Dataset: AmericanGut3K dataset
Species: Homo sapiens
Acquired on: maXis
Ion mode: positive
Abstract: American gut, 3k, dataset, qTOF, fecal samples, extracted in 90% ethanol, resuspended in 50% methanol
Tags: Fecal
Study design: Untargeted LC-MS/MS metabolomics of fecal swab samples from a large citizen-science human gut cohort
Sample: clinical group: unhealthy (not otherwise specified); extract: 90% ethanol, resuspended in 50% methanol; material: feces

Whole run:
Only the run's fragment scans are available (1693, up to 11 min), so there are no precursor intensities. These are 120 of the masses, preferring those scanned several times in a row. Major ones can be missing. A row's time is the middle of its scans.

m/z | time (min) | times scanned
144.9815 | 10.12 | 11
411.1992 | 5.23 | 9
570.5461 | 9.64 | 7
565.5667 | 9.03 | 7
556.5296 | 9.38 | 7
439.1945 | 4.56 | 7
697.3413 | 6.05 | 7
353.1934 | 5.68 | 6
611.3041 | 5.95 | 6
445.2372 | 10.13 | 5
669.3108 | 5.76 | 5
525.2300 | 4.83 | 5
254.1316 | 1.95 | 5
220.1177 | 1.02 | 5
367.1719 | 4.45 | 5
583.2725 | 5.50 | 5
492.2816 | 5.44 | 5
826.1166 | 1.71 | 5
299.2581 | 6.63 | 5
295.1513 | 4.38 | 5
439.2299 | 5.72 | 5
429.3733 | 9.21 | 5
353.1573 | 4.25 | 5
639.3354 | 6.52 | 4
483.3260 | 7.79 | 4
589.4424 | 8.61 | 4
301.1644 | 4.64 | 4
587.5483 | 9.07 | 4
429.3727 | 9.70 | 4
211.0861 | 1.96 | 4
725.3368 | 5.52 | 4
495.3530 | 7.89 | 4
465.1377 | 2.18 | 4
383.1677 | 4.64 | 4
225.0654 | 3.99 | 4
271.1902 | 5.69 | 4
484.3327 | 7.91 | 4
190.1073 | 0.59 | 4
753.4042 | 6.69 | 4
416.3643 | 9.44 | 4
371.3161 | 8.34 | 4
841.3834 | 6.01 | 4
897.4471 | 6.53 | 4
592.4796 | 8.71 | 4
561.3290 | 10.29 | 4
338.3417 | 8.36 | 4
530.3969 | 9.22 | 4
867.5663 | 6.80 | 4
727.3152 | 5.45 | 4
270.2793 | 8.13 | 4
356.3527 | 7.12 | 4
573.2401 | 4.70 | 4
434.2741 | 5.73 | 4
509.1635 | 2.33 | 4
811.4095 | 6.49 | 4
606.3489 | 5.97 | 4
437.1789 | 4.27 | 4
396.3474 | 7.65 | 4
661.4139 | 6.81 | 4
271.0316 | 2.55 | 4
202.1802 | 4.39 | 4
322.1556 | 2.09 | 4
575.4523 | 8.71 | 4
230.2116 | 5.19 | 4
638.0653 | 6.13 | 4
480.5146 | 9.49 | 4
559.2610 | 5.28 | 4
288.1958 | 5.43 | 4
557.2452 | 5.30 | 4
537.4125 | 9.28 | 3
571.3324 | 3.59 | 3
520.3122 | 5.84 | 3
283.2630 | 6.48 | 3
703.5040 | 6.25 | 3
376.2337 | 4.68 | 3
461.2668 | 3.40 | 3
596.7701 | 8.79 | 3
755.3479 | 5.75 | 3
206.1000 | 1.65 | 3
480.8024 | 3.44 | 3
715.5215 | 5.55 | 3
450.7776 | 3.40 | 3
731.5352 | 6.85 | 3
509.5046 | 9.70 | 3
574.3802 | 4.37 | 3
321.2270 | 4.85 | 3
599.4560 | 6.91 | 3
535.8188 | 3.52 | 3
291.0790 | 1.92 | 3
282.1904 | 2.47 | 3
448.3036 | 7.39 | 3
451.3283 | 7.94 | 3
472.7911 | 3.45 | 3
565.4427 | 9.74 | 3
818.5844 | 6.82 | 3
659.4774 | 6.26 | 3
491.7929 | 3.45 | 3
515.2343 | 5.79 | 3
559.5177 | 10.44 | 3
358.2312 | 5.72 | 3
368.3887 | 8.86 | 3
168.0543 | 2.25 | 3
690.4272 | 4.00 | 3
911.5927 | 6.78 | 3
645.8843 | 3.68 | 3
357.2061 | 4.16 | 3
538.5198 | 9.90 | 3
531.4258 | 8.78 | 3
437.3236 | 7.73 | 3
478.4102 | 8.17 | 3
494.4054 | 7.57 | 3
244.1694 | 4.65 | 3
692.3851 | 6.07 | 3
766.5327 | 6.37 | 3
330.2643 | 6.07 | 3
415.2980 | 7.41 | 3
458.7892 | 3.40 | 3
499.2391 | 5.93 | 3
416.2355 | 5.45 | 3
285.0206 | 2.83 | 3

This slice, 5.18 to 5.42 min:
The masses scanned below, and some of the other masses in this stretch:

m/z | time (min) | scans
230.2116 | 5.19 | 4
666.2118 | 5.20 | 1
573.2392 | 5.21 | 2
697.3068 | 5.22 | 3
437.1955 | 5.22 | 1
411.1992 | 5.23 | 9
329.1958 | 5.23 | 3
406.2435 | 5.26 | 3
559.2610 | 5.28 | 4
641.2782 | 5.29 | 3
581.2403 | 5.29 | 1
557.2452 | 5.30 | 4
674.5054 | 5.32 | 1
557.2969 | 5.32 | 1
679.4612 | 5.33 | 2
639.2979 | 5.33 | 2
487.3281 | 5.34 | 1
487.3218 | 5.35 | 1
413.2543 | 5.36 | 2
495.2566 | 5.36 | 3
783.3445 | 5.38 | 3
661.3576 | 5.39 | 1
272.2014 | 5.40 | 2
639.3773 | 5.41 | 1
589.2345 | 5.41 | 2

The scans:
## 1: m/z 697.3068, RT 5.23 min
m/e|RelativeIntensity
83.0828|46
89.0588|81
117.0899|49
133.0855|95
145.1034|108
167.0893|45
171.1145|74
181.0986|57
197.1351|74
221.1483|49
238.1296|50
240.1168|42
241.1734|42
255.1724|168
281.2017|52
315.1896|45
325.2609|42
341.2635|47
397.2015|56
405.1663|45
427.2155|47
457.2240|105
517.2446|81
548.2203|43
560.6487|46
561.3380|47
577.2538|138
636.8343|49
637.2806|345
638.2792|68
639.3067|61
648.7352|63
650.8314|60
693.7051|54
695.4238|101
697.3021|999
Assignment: Ion formula probably C32H50NaO15+. A better scan would help confirm this.

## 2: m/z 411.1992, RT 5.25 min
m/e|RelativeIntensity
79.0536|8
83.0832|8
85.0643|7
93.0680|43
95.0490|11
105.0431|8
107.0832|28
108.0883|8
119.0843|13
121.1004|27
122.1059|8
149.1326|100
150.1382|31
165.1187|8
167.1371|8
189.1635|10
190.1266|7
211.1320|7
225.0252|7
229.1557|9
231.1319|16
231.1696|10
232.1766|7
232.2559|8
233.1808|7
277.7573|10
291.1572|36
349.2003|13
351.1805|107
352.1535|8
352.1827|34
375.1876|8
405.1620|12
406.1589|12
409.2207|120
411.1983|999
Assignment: Ion C19H32NaO8+, likely [M+Na]+ of C19H32O8; structure open. Class: Carboxylic acids and derivatives.
Assigned peaks: 79.0536: C6H7+; 85.0643: C5H9O+; 95.0490: C6H7O+; 119.0843: C9H11+; 121.1004: C9H13+; 149.1326: C11H17+; 189.1635: C14H21+; 211.1320: C12H19O3+; 229.1557: C14H22NaO+ (loss of C5H10O7); 351.1805: C19H27O6+; 411.1983: C19H32NaO8+ precursor

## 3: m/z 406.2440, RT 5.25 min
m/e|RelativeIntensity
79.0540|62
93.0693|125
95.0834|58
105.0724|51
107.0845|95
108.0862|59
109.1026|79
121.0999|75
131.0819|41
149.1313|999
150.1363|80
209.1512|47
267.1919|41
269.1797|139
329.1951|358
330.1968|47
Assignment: Appears at about the same time as scan 2, and together they fit one molecule, C19H32O8, as [M+Na]+ there and [M+NH4]+ here. The ion is then C19H36NO8+.
Assigned peaks: 79.0540: C6H7+; 93.0693: C7H9+; 107.0845: C8H11+; 121.0999: C9H13+; 149.1313: C11H17+; 329.1951: C17H29O6+ (loss of C2H7NO2)

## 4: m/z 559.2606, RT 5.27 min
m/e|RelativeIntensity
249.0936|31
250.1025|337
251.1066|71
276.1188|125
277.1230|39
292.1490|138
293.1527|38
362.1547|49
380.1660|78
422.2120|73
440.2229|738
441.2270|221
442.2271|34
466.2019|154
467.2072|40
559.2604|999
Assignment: Ion C33H36FN2O5+, likely [M+H]+ of C33H35FN2O5; structure open.
Assigned peaks: 250.1025: C17H13FN+; 276.1188: C19H15FN+; 292.1490: C20H19FN+; 380.1660: C23H23FNO3+ (loss of C10H13NO2); 559.2604: C33H36FN2O5+ precursor

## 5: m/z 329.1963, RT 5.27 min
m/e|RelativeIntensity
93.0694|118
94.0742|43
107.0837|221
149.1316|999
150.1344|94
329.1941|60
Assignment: Ion C17H29O6+, likely [M+H]+ of C17H28O6; structure open. A better scan would help confirm this.
Assigned peaks: 93.0694: C7H9+; 149.1316: C11H17+ (loss of C6H12O6); 329.1941: C17H29O6+ precursor

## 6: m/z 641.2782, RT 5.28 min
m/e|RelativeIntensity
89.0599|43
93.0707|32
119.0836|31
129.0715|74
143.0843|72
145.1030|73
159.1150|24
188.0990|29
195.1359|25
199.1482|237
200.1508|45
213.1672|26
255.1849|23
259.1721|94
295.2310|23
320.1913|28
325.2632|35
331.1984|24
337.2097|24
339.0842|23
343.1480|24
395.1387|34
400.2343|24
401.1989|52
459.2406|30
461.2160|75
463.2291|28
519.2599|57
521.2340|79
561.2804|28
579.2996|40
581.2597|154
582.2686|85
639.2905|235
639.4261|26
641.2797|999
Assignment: Precursor loses C6H12O6 to 461.2160. Small ions: 143.0843 C11H11+, 89.0599 C4H9O2+. Possible markers: 89.0599 (polyethylene glycol unit).

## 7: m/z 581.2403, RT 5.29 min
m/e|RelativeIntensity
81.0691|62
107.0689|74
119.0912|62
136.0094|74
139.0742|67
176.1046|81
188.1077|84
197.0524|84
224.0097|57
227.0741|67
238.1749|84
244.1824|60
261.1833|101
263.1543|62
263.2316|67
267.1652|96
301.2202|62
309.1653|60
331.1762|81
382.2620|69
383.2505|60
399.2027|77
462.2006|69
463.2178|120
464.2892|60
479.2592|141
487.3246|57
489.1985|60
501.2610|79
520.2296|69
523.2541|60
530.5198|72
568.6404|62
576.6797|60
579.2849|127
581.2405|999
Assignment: Elutes with scan 4, and together they fit one molecule, C33H35FN2O5, as [M+H]+ there and [M+Na]+ here. That would make the ion C33H35FN2NaO5+.
Assigned peaks: 81.0691: C6H9+; 139.0742: C8H11O2+; 176.1046: C9H15NNaO+; 197.0524: C6H10N2NaO4+; 227.0741: C14H10FNO+•; 301.2202: C20H28FN+•; 462.2006: C29H29NNaO3+ (loss of C4H6FNO2); 479.2592: C31H35FNNaO+•; 489.1985: C32H26FN2O2+; 581.2405: C33H35FN2NaO5+ precursor

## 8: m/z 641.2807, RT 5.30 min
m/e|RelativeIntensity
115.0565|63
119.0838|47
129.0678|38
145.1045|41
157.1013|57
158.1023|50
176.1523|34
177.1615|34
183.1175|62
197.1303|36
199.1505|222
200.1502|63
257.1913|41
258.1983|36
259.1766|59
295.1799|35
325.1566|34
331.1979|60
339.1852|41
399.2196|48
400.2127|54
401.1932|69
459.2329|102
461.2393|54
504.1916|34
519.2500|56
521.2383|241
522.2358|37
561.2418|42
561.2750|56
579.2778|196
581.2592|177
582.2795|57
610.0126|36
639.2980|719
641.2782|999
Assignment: Precursor loses C2H4O2 to 581.2592. Small ions: 157.1013 C12H13+.

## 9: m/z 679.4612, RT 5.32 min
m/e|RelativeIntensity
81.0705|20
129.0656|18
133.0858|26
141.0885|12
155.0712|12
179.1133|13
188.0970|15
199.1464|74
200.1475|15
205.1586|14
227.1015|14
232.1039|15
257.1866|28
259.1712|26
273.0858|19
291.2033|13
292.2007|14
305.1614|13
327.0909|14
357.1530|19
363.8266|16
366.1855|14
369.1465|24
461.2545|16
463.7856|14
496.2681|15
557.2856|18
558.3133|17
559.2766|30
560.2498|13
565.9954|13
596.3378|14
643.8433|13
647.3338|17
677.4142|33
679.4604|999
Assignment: Ion formula probably C33H68NaO12+. Another ion of the same compound would help confirm this.

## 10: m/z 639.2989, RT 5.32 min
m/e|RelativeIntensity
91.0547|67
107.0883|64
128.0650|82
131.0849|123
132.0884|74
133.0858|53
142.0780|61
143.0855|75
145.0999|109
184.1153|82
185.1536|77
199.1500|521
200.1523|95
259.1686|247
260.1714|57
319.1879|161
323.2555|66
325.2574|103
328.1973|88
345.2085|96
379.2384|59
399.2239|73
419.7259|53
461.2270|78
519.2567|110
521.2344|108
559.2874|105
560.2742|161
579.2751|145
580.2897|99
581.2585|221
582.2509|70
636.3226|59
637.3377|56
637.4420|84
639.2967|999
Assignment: Ion formula probably C30H48NaO13+. A better scan would help confirm this.

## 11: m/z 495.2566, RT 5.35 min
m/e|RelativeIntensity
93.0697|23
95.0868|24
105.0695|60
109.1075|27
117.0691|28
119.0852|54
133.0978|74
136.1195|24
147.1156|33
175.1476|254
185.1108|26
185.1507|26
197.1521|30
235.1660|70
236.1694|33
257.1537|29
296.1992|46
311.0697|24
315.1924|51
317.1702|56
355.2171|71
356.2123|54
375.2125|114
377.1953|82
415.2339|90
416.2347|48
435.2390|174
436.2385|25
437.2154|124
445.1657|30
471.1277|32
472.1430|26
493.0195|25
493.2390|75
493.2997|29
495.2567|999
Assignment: Ion formula probably C24H40NaO9+. A better scan would help confirm this.
Assigned peaks: 93.0697: C7H9+; 105.0695: C8H9+; 117.0691: C9H9+; 119.0852: C9H11+; 147.1156: C11H15+; 175.1476: C13H19+; 197.1521: C12H21O2+; 235.1660: C13H24NaO2+; 257.1537: C17H21O2+; 296.1992: C17H28O4+•; 315.1924: C18H28NaO3+ (loss of C6H12O6); 317.1702: C17H26NaO4+ (loss of C7H14O5); 375.2125: C20H32NaO5+ (loss of C4H8O4); 377.1953: C21H29O6+; 415.2339: C21H35O8+ (loss of C3H5NaO); 435.2390: C24H35O7+; 495.2567: C24H40NaO9+ precursor

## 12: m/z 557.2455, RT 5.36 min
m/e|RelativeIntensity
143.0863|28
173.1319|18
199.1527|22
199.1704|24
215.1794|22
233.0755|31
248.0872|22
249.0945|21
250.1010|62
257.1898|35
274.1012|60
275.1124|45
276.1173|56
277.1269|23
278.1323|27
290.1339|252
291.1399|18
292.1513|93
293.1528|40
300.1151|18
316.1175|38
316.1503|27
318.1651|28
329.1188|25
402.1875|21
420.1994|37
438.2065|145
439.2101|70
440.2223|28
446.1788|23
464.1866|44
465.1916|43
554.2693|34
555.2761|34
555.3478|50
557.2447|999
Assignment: Ion C33H34FN2O5+, likely [M+H]+ of C33H33FN2O5; structure open.
Assigned peaks: 143.0863: C8H12FO+; 173.1319: C13H17+; 233.0755: C17H10F+; 248.0872: C17H11FN+; 250.1010: C17H13FN+; 274.1012: C19H13FN+; 276.1173: C19H15FN+; 278.1323: C19H17FN+; 290.1339: C20H17FN+; 316.1175: C17H18NO5+; 316.1503: C22H19FN+; 318.1651: C22H21FN+; 402.1875: C26H25FNO2+ (loss of C7H9NO3); 420.1994: C29H25FN2+•; 557.2447: C33H34FN2O5+ precursor

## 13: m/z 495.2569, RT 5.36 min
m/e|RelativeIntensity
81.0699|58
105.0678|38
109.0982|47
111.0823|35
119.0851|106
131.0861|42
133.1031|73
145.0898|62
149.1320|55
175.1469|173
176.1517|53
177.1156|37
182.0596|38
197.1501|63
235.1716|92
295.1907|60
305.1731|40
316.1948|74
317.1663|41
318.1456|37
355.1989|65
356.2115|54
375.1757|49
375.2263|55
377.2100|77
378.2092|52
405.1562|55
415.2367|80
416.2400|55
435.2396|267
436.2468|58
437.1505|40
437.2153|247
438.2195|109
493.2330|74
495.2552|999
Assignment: Ion formula probably C24H40NaO9+. A better scan would help confirm this.

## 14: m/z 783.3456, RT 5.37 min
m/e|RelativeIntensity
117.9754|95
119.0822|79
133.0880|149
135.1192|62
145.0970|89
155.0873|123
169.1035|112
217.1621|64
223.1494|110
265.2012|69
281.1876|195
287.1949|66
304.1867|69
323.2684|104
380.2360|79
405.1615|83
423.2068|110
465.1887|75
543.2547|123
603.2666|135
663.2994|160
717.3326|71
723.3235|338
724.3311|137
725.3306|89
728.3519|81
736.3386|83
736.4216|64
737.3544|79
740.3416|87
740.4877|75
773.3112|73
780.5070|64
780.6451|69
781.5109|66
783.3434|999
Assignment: Ion formula probably C36H56NaO17+. A better scan would help confirm this.

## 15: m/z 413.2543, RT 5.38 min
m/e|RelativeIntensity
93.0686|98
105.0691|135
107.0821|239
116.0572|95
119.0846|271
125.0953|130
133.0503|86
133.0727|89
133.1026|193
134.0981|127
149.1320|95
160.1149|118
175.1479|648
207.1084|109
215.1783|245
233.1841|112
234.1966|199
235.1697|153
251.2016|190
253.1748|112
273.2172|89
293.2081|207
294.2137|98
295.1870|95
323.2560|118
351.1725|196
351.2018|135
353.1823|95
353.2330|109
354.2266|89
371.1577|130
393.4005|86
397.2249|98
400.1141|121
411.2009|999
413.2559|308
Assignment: Ion formula probably C22H37O7+. A better scan would help confirm this.

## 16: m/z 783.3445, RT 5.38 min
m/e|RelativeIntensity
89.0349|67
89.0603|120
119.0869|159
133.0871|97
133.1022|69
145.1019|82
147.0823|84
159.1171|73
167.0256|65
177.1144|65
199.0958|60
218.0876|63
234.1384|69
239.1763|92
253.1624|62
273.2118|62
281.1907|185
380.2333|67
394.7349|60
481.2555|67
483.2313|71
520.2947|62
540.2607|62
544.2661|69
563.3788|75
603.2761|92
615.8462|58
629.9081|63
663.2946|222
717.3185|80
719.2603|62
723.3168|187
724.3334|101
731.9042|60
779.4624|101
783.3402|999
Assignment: Ion formula probably C36H56NaO17+. A better scan would help confirm this.

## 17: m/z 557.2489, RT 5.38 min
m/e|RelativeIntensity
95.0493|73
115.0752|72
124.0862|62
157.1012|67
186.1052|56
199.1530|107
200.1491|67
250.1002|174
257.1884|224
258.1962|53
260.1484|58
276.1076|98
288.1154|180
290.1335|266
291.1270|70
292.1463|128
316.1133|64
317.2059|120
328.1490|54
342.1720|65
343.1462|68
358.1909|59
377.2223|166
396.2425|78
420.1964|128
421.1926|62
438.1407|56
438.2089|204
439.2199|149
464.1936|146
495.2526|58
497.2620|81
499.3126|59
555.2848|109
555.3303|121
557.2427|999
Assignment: Small ions: 157.1012 C12H13+, 124.0862 C6H10N3+, 95.0493 C6H7O+.

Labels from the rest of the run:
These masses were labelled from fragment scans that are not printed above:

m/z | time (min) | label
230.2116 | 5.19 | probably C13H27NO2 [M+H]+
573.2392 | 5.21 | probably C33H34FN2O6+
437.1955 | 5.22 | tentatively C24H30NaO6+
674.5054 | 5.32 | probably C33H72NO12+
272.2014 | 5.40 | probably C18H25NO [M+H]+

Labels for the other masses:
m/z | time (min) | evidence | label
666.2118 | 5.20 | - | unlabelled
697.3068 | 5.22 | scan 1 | tentatively C32H50NaO15+
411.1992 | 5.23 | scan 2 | probably C19H32O8 [M+Na]+
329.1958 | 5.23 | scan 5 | probably C17H28O6 [M+H]+
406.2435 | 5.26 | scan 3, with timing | probably [M+NH4]+ of the molecule that gives 411.1992 (C19H32O8)
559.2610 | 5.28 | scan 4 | probably C33H35FN2O5 [M+H]+
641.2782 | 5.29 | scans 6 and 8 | unlabelled
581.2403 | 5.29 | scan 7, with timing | probably [M+Na]+ of the molecule that gives 559.2610 (C33H35FN2O5)
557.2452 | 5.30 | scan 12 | probably C33H33FN2O5 [M+H]+
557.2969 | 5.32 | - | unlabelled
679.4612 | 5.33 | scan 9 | tentatively C33H68NaO12+
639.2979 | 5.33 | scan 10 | tentatively C30H48NaO13+
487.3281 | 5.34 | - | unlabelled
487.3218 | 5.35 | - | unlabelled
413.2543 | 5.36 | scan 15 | tentatively C22H37O7+
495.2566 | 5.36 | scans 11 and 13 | tentatively C24H40NaO9+
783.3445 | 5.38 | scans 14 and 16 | tentatively C36H56NaO17+
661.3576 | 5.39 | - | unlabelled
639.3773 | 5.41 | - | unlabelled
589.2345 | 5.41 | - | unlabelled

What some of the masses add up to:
- At 5.23 min, 2 masses probably come from one molecule, C19H32O8: 411.1992 [M+Na]+ and 406.2435 [M+NH4]+.
- At 5.28 min, 2 masses probably come from one molecule, C33H35FN2O5: 559.2610 [M+H]+ and 581.2403 [M+Na]+.